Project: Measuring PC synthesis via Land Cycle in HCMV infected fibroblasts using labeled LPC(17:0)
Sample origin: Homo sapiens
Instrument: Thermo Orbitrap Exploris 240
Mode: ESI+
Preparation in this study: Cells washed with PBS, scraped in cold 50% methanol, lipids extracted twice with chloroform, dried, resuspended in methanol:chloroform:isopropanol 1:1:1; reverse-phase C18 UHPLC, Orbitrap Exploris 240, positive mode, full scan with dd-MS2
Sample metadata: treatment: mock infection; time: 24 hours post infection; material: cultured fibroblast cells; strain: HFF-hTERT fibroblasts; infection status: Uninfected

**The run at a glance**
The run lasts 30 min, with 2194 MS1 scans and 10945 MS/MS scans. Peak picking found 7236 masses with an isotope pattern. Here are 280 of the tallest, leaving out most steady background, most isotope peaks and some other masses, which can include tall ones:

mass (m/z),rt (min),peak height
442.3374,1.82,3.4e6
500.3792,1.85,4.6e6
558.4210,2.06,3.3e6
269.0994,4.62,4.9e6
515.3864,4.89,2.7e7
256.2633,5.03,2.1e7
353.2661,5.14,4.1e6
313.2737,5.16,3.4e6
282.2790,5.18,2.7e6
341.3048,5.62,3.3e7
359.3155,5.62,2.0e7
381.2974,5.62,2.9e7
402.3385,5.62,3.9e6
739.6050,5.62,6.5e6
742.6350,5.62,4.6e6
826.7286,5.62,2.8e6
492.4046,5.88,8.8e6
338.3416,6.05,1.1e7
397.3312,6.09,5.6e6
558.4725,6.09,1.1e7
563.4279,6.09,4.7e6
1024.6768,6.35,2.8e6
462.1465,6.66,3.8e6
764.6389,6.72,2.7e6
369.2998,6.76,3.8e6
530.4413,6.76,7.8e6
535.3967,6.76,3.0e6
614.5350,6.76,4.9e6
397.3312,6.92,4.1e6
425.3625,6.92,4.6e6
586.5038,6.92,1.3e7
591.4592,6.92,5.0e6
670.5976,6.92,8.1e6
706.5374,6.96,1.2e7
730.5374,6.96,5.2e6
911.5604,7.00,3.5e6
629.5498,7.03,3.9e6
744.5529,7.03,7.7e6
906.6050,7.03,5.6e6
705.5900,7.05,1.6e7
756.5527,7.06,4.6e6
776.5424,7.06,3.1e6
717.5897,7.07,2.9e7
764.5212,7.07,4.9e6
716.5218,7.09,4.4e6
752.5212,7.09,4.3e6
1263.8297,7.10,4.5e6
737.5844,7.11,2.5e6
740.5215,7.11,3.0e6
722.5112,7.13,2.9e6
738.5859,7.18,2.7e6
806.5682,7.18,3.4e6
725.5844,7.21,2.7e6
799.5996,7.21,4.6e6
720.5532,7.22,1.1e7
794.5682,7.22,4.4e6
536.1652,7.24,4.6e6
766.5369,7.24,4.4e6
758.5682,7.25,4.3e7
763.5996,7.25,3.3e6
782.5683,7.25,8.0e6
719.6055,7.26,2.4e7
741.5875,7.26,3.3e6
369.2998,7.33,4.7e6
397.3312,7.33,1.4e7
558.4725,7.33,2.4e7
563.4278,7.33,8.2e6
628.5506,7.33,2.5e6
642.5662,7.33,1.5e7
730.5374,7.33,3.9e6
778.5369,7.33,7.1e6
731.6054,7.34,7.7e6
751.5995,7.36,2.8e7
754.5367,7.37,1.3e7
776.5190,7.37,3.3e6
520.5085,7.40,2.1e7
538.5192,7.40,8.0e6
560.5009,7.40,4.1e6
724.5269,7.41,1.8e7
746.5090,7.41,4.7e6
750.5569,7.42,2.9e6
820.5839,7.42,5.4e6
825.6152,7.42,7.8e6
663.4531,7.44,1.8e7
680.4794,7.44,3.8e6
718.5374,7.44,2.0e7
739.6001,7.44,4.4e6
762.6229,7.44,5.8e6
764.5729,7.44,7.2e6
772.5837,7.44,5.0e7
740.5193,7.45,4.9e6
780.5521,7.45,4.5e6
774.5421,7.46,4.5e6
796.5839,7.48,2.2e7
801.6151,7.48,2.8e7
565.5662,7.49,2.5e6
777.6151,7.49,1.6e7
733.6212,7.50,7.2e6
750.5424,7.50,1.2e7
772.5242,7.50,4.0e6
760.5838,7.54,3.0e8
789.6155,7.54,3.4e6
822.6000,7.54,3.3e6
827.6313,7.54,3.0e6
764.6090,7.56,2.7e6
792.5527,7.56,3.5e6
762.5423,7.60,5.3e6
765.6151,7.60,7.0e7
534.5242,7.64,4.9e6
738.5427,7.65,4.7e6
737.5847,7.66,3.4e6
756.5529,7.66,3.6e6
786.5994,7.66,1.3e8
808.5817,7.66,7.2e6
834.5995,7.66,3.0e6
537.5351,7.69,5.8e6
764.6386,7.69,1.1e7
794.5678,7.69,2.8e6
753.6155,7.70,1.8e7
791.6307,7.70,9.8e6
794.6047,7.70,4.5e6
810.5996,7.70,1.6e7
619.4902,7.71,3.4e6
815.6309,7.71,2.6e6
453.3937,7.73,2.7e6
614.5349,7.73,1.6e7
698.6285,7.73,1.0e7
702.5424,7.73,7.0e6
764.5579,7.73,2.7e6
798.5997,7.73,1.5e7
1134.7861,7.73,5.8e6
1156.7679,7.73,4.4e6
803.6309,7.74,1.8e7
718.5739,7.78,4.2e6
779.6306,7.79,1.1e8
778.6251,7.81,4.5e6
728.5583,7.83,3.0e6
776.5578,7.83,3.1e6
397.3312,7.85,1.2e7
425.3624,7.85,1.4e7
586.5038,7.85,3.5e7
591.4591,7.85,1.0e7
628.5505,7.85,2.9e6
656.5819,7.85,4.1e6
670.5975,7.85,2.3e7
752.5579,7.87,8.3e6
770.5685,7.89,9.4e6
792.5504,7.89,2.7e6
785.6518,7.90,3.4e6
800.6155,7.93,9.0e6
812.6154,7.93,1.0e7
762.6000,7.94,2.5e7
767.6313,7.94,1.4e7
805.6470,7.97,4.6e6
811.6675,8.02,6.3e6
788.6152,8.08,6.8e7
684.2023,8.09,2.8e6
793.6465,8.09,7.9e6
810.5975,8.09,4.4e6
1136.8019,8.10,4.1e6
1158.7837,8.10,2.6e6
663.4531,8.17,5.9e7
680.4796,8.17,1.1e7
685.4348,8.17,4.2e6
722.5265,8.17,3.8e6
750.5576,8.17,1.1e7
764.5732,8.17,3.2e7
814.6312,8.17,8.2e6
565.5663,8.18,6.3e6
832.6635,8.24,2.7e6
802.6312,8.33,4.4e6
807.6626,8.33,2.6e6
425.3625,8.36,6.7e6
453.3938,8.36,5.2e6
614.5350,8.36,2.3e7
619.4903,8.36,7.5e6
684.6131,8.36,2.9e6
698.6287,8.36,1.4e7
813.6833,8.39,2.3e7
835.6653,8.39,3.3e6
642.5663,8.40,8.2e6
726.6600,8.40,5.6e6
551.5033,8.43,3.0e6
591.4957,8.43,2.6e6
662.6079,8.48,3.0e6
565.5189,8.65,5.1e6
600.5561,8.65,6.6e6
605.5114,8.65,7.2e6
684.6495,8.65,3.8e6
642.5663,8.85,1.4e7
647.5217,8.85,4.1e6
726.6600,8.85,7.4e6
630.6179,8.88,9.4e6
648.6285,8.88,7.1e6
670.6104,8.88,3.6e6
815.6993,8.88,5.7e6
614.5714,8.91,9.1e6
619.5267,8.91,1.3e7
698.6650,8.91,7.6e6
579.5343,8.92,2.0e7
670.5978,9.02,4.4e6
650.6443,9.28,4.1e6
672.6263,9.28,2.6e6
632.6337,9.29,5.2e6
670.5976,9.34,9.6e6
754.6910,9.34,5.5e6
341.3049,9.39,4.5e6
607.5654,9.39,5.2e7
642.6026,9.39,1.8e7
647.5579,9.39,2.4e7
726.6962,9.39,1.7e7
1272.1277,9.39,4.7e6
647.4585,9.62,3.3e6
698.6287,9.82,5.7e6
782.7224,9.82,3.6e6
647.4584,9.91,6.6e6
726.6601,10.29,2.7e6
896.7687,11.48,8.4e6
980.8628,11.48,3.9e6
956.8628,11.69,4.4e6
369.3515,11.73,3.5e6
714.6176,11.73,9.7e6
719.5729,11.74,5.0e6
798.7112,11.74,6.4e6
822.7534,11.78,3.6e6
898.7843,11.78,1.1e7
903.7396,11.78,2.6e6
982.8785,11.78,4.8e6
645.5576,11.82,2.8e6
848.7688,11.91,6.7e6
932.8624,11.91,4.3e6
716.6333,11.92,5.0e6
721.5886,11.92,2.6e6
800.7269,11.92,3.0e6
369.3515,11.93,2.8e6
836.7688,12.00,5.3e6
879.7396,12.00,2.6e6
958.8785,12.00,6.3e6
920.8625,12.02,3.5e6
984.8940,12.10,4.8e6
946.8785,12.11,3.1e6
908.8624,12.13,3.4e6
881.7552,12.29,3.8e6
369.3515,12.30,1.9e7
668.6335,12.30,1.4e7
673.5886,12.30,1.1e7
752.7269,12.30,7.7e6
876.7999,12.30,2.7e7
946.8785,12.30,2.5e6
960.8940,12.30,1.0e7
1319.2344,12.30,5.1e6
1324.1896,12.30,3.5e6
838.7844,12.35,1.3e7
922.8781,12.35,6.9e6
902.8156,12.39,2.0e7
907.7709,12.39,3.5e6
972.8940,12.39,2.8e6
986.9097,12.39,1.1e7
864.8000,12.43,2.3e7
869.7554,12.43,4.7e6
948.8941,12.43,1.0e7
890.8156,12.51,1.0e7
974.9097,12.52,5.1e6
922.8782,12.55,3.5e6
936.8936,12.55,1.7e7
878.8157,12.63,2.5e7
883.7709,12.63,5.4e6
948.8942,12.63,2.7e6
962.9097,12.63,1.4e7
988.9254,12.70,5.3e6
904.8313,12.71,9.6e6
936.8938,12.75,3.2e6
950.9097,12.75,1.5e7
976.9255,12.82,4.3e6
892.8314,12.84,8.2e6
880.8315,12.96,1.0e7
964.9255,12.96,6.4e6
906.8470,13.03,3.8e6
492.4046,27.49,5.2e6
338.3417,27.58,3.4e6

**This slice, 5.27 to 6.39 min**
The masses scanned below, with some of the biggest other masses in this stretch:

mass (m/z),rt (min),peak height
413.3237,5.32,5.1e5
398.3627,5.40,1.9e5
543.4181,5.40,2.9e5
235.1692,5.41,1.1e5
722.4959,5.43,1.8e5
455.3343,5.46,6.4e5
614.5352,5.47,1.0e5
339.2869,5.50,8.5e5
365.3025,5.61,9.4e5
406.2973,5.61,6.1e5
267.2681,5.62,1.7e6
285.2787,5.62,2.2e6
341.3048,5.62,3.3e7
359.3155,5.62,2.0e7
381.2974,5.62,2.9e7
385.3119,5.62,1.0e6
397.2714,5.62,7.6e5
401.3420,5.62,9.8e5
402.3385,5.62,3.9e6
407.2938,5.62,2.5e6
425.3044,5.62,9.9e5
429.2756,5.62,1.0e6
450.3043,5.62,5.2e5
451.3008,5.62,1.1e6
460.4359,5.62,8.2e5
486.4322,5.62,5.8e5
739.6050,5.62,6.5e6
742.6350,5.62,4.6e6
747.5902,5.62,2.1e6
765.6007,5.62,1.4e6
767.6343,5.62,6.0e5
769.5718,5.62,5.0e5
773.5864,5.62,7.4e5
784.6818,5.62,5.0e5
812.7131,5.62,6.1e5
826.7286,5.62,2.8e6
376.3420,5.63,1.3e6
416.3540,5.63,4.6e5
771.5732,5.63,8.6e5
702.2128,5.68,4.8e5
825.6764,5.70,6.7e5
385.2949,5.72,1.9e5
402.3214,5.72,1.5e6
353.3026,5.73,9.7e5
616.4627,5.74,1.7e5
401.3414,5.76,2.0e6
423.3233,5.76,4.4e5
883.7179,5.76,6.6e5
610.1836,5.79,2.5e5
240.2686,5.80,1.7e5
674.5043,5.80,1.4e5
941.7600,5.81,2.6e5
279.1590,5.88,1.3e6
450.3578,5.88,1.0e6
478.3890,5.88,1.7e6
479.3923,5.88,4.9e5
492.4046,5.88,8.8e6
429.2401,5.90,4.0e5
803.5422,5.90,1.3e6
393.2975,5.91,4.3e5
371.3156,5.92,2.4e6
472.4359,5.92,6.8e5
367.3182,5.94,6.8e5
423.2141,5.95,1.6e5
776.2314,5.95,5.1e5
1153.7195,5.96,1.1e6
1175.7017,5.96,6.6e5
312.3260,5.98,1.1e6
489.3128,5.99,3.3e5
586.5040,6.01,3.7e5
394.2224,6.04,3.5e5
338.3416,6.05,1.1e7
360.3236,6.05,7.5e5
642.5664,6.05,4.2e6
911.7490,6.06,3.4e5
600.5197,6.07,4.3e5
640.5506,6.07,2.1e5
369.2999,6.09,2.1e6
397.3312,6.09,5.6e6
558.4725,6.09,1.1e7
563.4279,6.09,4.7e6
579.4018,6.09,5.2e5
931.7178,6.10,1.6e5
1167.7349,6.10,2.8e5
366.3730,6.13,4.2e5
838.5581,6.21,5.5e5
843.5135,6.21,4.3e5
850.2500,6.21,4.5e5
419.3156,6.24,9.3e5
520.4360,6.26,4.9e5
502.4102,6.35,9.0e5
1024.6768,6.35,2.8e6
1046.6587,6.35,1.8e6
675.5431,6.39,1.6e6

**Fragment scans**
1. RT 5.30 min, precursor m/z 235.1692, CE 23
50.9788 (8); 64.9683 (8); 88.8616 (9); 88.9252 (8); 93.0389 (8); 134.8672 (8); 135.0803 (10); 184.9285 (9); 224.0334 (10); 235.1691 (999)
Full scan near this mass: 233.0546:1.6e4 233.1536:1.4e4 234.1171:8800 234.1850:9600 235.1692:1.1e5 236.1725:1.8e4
Tentative composition C15H23O2+.

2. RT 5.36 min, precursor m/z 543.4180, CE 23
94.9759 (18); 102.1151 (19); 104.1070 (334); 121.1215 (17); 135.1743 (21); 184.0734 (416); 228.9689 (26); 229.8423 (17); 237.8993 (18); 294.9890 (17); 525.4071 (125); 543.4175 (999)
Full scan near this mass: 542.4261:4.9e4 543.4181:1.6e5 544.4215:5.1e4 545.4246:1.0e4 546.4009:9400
Losses from the precursor: H2O to 525.4071. Ranked ion formulas (unconfirmed): C30H59N2O4S+ 0.55. The first would be C30H58N2O4S as [M+H]+. Assuming C30H59N2O4S+: assigned product ions: 525.4071 C30H57N2O3S+, 104.1070 C5H14NO+. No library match.

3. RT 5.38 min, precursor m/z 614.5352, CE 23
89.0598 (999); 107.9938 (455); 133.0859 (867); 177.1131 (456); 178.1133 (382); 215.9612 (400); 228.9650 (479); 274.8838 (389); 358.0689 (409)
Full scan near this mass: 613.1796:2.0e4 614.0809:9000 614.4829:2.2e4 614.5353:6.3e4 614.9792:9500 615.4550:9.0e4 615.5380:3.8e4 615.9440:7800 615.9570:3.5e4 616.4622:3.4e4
Ion formula C36H72NO6+; adduct and structure open. A better scan would help confirm this.

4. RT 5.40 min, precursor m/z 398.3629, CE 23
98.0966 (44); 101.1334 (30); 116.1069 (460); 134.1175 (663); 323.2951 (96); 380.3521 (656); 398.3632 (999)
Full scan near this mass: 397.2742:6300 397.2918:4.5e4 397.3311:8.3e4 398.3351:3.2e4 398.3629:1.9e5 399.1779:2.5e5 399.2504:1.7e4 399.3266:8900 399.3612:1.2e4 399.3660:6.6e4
Tentatively the lipid FA 18:1 amide of diisopropanolamine (C24H47NO3, [M+H]+). Estimated probability 0.62.
Assigned peaks: m/z 398.3632 C24H48NO3+ (precursor) | m/z 380.3521 C24H46NO2+ loss of H2O | m/z 323.2951 C21H39O2+ loss of C3H9NO | m/z 134.1175 C6H16NO2+ | m/z 116.1069 C6H14NO+ | m/z 101.1334 C7H17+ | m/z 98.0966 C6H12N+

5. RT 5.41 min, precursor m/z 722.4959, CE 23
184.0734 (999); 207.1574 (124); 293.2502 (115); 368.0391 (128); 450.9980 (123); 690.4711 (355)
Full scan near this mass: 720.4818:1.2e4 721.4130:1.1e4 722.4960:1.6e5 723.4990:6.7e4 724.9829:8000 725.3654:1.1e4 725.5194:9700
Tentative composition C37H73NO10P+. Estimated probability 0.85. Likely class: Glycerophospholipids.
Assigned peaks: m/z 690.4711 C36H69NO9P+ loss of CH4O | m/z 184.0734 C5H15NO4P+

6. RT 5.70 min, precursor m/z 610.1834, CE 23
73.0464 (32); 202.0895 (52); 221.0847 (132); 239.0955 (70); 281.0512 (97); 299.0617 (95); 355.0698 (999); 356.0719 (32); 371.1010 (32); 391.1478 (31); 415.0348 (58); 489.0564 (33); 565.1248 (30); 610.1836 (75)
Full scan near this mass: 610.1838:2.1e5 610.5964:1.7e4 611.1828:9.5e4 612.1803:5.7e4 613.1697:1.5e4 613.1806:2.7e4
Likely siloxane background ion. Estimated probability 0.95.

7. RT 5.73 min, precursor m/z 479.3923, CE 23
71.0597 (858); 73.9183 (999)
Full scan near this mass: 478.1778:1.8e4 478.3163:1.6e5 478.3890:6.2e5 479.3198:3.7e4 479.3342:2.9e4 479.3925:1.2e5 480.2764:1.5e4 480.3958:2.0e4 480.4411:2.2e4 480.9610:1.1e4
Tentative composition C29H52NO4+. What was isolated is the M+1 isotope of that ion.

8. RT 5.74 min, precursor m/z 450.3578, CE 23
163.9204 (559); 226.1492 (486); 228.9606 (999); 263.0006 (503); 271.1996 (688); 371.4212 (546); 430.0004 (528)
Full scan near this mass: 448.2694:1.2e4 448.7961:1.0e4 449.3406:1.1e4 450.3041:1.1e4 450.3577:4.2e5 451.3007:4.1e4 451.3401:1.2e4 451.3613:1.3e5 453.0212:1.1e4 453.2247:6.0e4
Tentative composition C27H48NO4+. A better scan would help confirm this. Much of the strong signal is not assigned to this ion.

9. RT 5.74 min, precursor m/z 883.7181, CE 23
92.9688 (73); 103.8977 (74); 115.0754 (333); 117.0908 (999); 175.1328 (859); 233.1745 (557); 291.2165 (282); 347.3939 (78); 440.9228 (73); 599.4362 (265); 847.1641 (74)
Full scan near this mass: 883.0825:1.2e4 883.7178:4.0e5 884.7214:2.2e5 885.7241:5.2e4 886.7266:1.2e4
No confident formula. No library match.

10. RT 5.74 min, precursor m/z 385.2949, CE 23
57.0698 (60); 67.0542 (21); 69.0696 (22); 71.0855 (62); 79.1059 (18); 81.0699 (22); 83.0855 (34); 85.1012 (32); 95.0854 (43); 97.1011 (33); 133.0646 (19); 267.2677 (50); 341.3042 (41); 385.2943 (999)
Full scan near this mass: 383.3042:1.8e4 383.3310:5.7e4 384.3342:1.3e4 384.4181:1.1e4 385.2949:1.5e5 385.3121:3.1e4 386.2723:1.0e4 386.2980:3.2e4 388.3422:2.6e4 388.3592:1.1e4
Tentative composition C22H41O5+. The call may need more than this one scan. Estimated probability 0.72.
Assigned peaks: m/z 385.2943 C22H41O5+ (precursor) | m/z 341.3042 C21H41O3+ loss of CO2 | m/z 267.2677 C18H35O+ | m/z 133.0646 C9H9O+ | m/z 97.1011 C7H13+ | m/z 95.0854 C7H11+ | m/z 85.1012 C6H13+ | m/z 83.0855 C6H11+ | m/z 81.0699 C6H9+ | m/z 71.0855 C5H11+ | m/z 69.0696 C5H9+ | m/z 67.0542 C5H7+ | m/z 57.0698 C4H9+
Possible structures (probability): Span 40, CCCCCCCCCCCCCCCC(=O)OCC(O)C1OCC(O)C1O as [M+H-H2O]+ (0.40) | CCCCCCCCCCCCCCCC(=O)OC1COC2C(O)COC12 as [M+H]+ (0.11) | none of these (0.49)

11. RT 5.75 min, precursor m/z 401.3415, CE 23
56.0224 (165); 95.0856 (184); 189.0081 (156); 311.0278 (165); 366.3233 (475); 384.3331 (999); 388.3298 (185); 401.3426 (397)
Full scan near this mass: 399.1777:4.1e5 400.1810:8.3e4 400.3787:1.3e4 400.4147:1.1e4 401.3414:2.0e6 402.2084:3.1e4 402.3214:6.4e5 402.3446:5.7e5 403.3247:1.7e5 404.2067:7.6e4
Ion formula C27H45O2+; adduct and structure open. A better scan would help confirm this. Much of the strong signal is not assigned to this ion.

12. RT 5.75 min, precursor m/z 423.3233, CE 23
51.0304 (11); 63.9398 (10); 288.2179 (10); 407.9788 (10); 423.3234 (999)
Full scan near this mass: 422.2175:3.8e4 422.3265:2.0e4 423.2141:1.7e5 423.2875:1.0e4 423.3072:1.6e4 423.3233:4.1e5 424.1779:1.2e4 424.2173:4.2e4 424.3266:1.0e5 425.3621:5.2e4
Ion formula C27H44NaO2+; adduct and structure open. Another ion of the same compound would help confirm this.

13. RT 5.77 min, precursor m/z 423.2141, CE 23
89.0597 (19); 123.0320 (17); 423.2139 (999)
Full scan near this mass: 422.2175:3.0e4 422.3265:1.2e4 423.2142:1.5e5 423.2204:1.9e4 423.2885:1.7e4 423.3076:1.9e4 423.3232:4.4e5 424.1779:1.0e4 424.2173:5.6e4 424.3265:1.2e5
Tentative composition C24H32NaO5+. Another ion of the same compound would help confirm this. Estimated probability 0.57. The spectrum may be mixed.

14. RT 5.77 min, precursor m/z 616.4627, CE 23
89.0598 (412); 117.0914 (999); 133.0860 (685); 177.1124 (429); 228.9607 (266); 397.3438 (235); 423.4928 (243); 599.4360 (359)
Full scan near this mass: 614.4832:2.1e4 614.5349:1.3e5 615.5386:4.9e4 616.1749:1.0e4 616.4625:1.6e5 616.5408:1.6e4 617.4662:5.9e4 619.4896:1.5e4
[M+NH4]+ of C30H62O11; a weak lead is CCCCCCCCCCOCCOCCOCCOCCOCCOCCOCCOCCOCCOCCO or something close to it. Estimated probability 0.51.
Assigned peaks: m/z 599.4360 C30H63O11+ loss of NH3 | m/z 177.1124 C8H17O4+ | m/z 133.0860 C6H13O3+ | m/z 117.0914 C6H13O2+ | m/z 89.0598 C4H9O2+
Possible structures for C30H62O11 [M+NH4]+ (probability): CCCCCCCCCCOCCOCCOCCOCCOCCOCCOCCOCCOCCOCCO (0.20) | none of these (0.80)

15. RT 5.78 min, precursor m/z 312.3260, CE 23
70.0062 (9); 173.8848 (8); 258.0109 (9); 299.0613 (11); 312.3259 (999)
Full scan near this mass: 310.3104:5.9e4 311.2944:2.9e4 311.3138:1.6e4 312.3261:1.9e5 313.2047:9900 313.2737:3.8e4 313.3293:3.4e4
Tentative composition C20H42NO+.

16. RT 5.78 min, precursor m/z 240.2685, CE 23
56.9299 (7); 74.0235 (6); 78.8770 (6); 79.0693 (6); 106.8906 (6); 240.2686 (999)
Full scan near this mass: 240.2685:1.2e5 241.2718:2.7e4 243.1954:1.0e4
Ion formula C16H34N+; adduct and structure open. A better scan would help confirm this.

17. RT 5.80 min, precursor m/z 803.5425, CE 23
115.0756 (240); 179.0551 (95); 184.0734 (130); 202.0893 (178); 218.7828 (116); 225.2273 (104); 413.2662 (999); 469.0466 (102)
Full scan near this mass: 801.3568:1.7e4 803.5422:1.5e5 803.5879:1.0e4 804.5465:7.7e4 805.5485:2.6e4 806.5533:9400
Tentative composition C48H76NaO8+. Estimated probability 0.68.
Assigned peaks: m/z 413.2662 C24H38NaO4+ | m/z 179.0551 C6H11O6+ | m/z 115.0756 C6H11O2+

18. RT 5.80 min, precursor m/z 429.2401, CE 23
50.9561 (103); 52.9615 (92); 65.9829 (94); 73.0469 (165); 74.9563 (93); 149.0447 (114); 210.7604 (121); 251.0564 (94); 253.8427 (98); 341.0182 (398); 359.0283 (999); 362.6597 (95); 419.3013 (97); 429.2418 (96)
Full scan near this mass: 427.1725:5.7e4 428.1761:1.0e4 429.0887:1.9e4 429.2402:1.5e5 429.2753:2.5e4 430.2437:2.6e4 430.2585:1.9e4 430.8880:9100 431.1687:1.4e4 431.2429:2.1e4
Likely siloxane background ion. Estimated probability 0.95.

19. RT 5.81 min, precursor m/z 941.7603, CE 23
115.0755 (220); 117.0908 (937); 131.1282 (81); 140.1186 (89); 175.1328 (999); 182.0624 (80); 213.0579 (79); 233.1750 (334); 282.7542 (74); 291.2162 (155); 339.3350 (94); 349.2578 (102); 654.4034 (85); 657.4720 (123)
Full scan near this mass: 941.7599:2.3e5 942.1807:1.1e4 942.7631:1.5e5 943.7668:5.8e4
No confident formula. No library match.

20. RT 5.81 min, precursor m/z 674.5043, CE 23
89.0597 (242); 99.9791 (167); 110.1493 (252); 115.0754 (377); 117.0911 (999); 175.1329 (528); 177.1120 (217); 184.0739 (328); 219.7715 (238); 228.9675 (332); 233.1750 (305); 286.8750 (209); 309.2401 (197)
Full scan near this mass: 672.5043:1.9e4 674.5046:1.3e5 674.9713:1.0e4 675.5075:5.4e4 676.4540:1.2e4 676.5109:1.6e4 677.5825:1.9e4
No confident formula. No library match.

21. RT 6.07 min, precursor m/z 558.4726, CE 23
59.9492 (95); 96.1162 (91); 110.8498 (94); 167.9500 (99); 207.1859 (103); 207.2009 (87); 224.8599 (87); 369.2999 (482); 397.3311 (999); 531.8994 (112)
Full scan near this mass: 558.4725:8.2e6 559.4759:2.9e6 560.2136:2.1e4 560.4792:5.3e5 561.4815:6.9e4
Tentative composition C32H64NO6+.
Assigned peaks: m/z 397.3311 C24H45O4+ | m/z 369.2999 C22H41O4+

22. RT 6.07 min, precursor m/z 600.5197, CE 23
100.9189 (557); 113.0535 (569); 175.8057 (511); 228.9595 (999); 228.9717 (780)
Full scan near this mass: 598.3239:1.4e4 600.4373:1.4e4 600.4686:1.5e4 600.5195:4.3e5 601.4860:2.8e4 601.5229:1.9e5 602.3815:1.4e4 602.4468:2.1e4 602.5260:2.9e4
Likely inorganic or metal-containing ion. Estimated probability 0.65.

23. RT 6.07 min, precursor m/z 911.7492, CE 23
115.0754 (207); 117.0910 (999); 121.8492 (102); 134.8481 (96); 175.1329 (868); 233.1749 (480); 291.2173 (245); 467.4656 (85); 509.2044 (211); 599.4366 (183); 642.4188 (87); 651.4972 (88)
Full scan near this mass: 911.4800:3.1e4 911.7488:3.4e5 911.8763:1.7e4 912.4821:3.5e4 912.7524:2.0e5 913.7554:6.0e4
No confident formula. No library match.

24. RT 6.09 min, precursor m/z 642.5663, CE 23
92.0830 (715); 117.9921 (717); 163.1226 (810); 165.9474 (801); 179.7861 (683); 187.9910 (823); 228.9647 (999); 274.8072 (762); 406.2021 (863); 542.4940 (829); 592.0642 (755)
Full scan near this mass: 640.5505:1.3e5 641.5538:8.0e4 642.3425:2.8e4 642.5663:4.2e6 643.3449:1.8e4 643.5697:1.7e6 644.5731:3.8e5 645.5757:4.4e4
Tentative composition C38H76NO6+. Much of the strong signal is not assigned to this ion.

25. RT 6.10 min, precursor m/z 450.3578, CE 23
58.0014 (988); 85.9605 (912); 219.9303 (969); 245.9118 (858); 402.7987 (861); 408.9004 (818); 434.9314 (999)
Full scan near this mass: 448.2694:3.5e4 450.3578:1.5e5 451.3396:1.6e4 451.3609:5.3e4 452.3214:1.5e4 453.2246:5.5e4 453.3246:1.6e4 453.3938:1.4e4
Tentative composition C27H48NO4+. A better scan would help confirm this. Much of the strong signal is not assigned to this ion.

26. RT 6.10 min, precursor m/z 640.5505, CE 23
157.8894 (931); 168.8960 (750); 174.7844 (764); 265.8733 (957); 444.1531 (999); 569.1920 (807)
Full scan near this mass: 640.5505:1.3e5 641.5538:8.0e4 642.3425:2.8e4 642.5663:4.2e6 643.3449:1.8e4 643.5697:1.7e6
Likely inorganic or metal-containing ion. Estimated probability 0.65.

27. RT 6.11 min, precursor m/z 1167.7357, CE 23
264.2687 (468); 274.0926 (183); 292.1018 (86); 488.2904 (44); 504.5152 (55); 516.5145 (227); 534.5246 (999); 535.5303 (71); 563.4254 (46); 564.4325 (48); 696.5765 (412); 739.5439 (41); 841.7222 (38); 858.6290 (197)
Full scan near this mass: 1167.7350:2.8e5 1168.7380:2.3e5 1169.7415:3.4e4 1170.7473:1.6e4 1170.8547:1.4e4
Ion formula C58H107N2O21+; adduct and structure open. Estimated probability 0.98. Likely class: Sphingolipids.
Assigned peaks: m/z 858.6290 C47H88NO12+ | m/z 696.5765 C41H78NO7+ | m/z 516.5145 C35H66NO+ | m/z 504.5152 C34H66NO+ | m/z 292.1018 C11H18NO8+ | m/z 274.0926 C11H16NO7+ | m/z 264.2687 C18H34N+

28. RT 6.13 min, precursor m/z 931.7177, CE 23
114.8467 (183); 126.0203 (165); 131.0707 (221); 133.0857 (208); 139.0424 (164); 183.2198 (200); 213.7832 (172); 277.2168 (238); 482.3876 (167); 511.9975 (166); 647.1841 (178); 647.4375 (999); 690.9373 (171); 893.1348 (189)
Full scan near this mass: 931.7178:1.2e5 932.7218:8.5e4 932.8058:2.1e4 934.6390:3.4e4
No confident formula. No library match.

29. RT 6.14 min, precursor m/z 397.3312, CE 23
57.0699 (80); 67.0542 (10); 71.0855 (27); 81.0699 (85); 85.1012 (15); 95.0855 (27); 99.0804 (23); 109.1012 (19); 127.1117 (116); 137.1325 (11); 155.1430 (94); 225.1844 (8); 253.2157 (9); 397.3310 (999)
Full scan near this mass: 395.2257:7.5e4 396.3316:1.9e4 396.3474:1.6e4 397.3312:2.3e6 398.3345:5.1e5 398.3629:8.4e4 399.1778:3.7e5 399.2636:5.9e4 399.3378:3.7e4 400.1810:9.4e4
Appears at about the same time as scan 21, whose fragments include this mass, so it may be a piece formed before the scan. From this scan alone: Ion formula C24H45O4+; adduct and structure open. Estimated probability 0.99. Likely class: Fatty Acyls.
Assigned peaks: m/z 397.3310 C24H45O4+ (precursor) | m/z 253.2157 C16H29O2+ | m/z 225.1844 C14H25O2+ | m/z 155.1430 C10H19O+ | m/z 137.1325 C10H17+ | m/z 127.1117 C8H15O+ | m/z 109.1012 C8H13+ | m/z 99.0804 C6H11O+ | m/z 95.0855 C7H11+ | m/z 85.1012 C6H13+ | m/z 81.0699 C6H9+ | m/z 71.0855 C5H11+ | m/z 67.0542 C5H7+ | m/z 57.0699 C4H9+
Possible structures for C24H46O5 [M+H-H2O]+ (probability): [2-(hydroxymethyl)-2-(octanoyloxymethyl)butyl] decanoate, CCCCCCCCCC(=O)OCC(CC)(CO)COC(=O)CCCCCCC (0.18) | none of these (0.82)

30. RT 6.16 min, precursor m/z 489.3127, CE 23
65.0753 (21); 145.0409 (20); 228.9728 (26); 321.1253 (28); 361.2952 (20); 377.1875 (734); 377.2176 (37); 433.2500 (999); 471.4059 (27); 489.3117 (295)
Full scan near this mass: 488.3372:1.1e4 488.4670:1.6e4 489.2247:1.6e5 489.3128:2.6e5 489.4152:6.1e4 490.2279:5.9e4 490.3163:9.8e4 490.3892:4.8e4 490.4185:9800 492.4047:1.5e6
C29H46O4P+; most likely C29H45O4P as [M+H]+. No structure assigned. Estimated probability 0.89.
Assigned peaks: m/z 489.3117 C29H46O4P+ (precursor) | m/z 433.2500 C25H38O4P+ loss of C4H8 | m/z 377.1875 C21H30O4P+
Possible structures for C29H45O4P [M+H]+ (probability): bis(2,4-ditert-butylphenyl) methyl phosphate, COP(=O)(Oc1ccc(C(C)(C)C)cc1C(C)(C)C)Oc1ccc(C(C)(C)C)cc1C(C)(C)C (0.28) | none of these (0.72)

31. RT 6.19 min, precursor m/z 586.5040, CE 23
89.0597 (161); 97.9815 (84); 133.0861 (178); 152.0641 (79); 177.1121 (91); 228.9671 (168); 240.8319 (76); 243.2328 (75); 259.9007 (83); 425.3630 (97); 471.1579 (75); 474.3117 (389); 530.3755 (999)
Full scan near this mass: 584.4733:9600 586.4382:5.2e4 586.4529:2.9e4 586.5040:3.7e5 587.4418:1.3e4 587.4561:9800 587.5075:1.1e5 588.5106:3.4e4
Ion formula C34H68NO6+; adduct and structure open. A better scan would help confirm this. Much of the strong signal is not assigned to this ion.

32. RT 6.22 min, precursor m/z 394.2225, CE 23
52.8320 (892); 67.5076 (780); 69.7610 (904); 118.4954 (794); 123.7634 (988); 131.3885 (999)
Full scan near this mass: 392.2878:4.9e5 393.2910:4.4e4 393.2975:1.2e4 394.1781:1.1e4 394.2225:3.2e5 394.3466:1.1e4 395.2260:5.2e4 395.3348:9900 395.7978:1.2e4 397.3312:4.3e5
Tentative composition C21H32NO6+. A better scan would help confirm this.

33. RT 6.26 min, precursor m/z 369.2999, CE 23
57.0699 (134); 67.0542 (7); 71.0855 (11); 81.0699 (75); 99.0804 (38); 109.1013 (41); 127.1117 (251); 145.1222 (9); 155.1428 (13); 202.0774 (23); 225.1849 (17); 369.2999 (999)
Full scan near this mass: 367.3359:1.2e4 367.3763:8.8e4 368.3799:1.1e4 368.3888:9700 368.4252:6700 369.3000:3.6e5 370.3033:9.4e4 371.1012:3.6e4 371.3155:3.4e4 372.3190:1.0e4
Tentative composition C22H41O4+.
Assigned peaks: m/z 369.2999 C22H41O4+ (precursor) | m/z 225.1849 C14H25O2+ | m/z 155.1428 C10H19O+ | m/z 127.1117 C8H15O+ | m/z 109.1013 C8H13+ | m/z 99.0804 C6H11O+ | m/z 81.0699 C6H9+ | m/z 71.0855 C5H11+ | m/z 57.0699 C4H9+

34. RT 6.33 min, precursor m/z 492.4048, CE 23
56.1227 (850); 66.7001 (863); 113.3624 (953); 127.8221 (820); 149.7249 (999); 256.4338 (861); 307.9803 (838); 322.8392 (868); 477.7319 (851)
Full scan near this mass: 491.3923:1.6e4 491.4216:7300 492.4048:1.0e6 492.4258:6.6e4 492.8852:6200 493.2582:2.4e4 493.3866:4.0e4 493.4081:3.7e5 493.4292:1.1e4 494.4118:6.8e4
Tentative composition C30H54NO4+. A better scan would help confirm this. Much of the strong signal is not assigned to this ion.

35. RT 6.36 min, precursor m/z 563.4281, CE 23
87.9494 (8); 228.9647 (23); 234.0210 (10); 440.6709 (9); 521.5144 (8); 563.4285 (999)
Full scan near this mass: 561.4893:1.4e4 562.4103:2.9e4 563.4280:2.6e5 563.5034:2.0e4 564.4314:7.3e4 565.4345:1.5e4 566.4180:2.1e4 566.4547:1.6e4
This mass peaks at the same time as that of scan 21, and the two masses fit one molecule, C32H60O6, as [M+NH4]+ there and [M+Na]+ here. That would make the ion C32H60NaO6+.

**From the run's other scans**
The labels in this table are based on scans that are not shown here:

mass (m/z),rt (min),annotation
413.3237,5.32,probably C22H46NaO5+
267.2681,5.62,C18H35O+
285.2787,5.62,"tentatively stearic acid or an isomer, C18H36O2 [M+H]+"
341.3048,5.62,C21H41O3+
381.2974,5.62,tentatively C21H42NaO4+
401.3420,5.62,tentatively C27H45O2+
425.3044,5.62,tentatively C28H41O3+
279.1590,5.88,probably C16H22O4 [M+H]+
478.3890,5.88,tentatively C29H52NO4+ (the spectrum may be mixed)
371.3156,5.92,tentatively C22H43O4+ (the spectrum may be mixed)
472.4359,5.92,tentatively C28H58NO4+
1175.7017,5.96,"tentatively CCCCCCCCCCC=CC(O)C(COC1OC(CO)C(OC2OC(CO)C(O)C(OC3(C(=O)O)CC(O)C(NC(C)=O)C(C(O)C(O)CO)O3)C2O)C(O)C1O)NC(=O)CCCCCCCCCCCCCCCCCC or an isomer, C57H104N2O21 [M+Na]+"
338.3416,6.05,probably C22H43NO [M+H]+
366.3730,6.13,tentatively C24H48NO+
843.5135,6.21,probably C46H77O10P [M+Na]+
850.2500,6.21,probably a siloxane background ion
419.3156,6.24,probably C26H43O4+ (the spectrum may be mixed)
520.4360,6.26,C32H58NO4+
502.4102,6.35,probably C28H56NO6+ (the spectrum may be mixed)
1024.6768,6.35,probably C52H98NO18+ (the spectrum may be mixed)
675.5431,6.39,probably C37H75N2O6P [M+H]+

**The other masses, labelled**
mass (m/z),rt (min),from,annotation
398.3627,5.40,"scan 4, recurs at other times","tentatively FA 18:1 amide of diisopropanolamine, C24H47NO3 [M+H]+, usually a lab contaminant (perhaps background, or a peak's tail)"
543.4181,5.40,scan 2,no label
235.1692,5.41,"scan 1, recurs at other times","tentatively C15H23O2+ (perhaps background, or a peak's tail)"
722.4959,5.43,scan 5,tentatively C37H73NO10P+
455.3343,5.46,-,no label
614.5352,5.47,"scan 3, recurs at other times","probably C36H72NO6+ (perhaps background, or a peak's tail)"
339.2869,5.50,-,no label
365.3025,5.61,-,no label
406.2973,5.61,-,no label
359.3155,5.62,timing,probably [M+H]+ of the molecule that gives 381.2974 (tentatively C21H42O4)
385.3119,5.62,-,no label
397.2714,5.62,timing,probably [M+K]+ of the molecule that gives 381.2974 (tentatively C21H42O4)
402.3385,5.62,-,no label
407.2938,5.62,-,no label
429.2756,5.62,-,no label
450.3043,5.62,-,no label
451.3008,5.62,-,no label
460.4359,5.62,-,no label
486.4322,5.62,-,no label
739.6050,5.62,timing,probably [2M+Na]+ of the molecule that gives 381.2974 (tentatively C21H42O4)
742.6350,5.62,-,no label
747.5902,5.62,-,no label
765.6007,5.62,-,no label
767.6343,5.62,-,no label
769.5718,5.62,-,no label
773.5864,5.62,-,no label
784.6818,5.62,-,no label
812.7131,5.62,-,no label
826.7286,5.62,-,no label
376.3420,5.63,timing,probably [M+NH4]+ of the molecule that gives 381.2974 (tentatively C21H42O4)
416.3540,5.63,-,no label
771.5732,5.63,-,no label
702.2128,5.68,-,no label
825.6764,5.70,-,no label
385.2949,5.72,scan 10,tentatively C22H41O5+
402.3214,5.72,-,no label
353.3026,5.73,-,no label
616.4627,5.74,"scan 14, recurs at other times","tentatively CCCCCCCCCCOCCOCCOCCOCCOCCOCCOCCOCCOCCOCCO or an isomer, C30H62O11 [M+NH4]+, usually a lab contaminant (perhaps background, or a peak's tail)"
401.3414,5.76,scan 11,probably C27H45O2+ (the spectrum may be mixed)
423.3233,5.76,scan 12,probably C27H44NaO2+
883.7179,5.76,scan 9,no label
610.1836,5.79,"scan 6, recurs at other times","probably a siloxane background ion (perhaps background, or a peak's tail)"
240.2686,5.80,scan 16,probably C16H34N+
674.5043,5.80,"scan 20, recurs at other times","no label (perhaps background, or a peak's tail)"
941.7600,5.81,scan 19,no label
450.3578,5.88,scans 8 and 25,tentatively C27H48NO4+ (the spectrum may be mixed)
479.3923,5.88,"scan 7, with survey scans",probably an isotope peak of 478.3890
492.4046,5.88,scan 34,tentatively C30H54NO4+ (the spectrum may be mixed)
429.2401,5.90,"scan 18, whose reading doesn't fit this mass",no label
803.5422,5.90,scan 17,tentatively C48H76NaO8+
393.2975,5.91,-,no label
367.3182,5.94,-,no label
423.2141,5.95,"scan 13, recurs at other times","tentatively C24H32NaO5+ (the spectrum may be mixed) (perhaps background, or a peak's tail)"
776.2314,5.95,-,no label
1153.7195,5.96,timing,probably [M+H]+ of the molecule that gives 1175.7017 (C57H104N2O21)
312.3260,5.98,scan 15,tentatively C20H42NO+
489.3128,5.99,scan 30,probably C29H45O4P [M+H]+
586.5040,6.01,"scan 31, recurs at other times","probably C34H68NO6+ (the spectrum may be mixed) (perhaps background, or a peak's tail)"
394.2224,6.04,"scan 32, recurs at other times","tentatively C21H32NO6+ (perhaps background, or a peak's tail)"
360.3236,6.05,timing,probably [M+Na]+ of the molecule that gives 338.3416 (C22H43NO)
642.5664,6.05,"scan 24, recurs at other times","tentatively C38H76NO6+ (the spectrum may be mixed) (perhaps background, or a peak's tail)"
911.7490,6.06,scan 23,no label
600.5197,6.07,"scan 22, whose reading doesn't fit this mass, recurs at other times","no label (perhaps background, or a peak's tail)"
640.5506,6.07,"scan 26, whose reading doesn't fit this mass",no label
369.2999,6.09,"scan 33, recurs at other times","tentatively C22H41O4+ (perhaps background, or a peak's tail)"
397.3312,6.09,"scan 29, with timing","C24H45O4+, probably an in-source fragment of the molecule that gives 558.4725 (tentatively C32H60O6)"
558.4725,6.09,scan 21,"tentatively C32H64NO6+, which with 563.4279, 579.4018 and 397.3312 fits [M+NH4]+ of C32H60O6"
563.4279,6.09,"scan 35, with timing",probably [M+Na]+ of the molecule that gives 558.4725 (tentatively C32H60O6)
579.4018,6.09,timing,probably [M+K]+ of the molecule that gives 558.4725 (tentatively C32H60O6)
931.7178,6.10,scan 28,no label
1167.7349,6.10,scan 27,C58H107N2O21+
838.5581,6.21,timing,probably [M+NH4]+ of the molecule that gives 843.5135 (C46H77O10P)
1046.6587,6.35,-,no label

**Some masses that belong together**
- At 5.62 min, 5 masses probably come from one molecule, C21H42O4: 381.2974 [M+Na]+, 359.3155 [M+H]+, 376.3420 [M+NH4]+, 397.2714 [M+K]+ and 739.6050 [2M+Na]+.
- At 5.96 min, 2 masses probably come from one molecule, tentatively CCCCCCCCCCC=CC(O)C(COC1OC(CO)C(OC2OC(CO)C(O)C(OC3(C(=O)O)CC(O)C(NC(C)=O)C(C(O)C(O)CO)O3)C2O)C(O)C1O)NC(=O)CCCCCCCCCCCCCCCCCC or an isomer (C57H104N2O21): 1175.7017 [M+Na]+ and 1153.7195 [M+H]+.
- At 6.05 min, 2 masses probably come from one molecule, C22H43NO: 338.3416 [M+H]+ and 360.3236 [M+Na]+.
- At 6.09 min, 4 masses probably come from one molecule, C32H60O6: 558.4725 [M+NH4]+, 563.4279 [M+Na]+, 579.4018 [M+K]+ and 397.3312 fragment.
- At 6.21 min, 2 masses probably come from one molecule, C46H77O10P: 843.5135 [M+Na]+ and 838.5581 [M+NH4]+.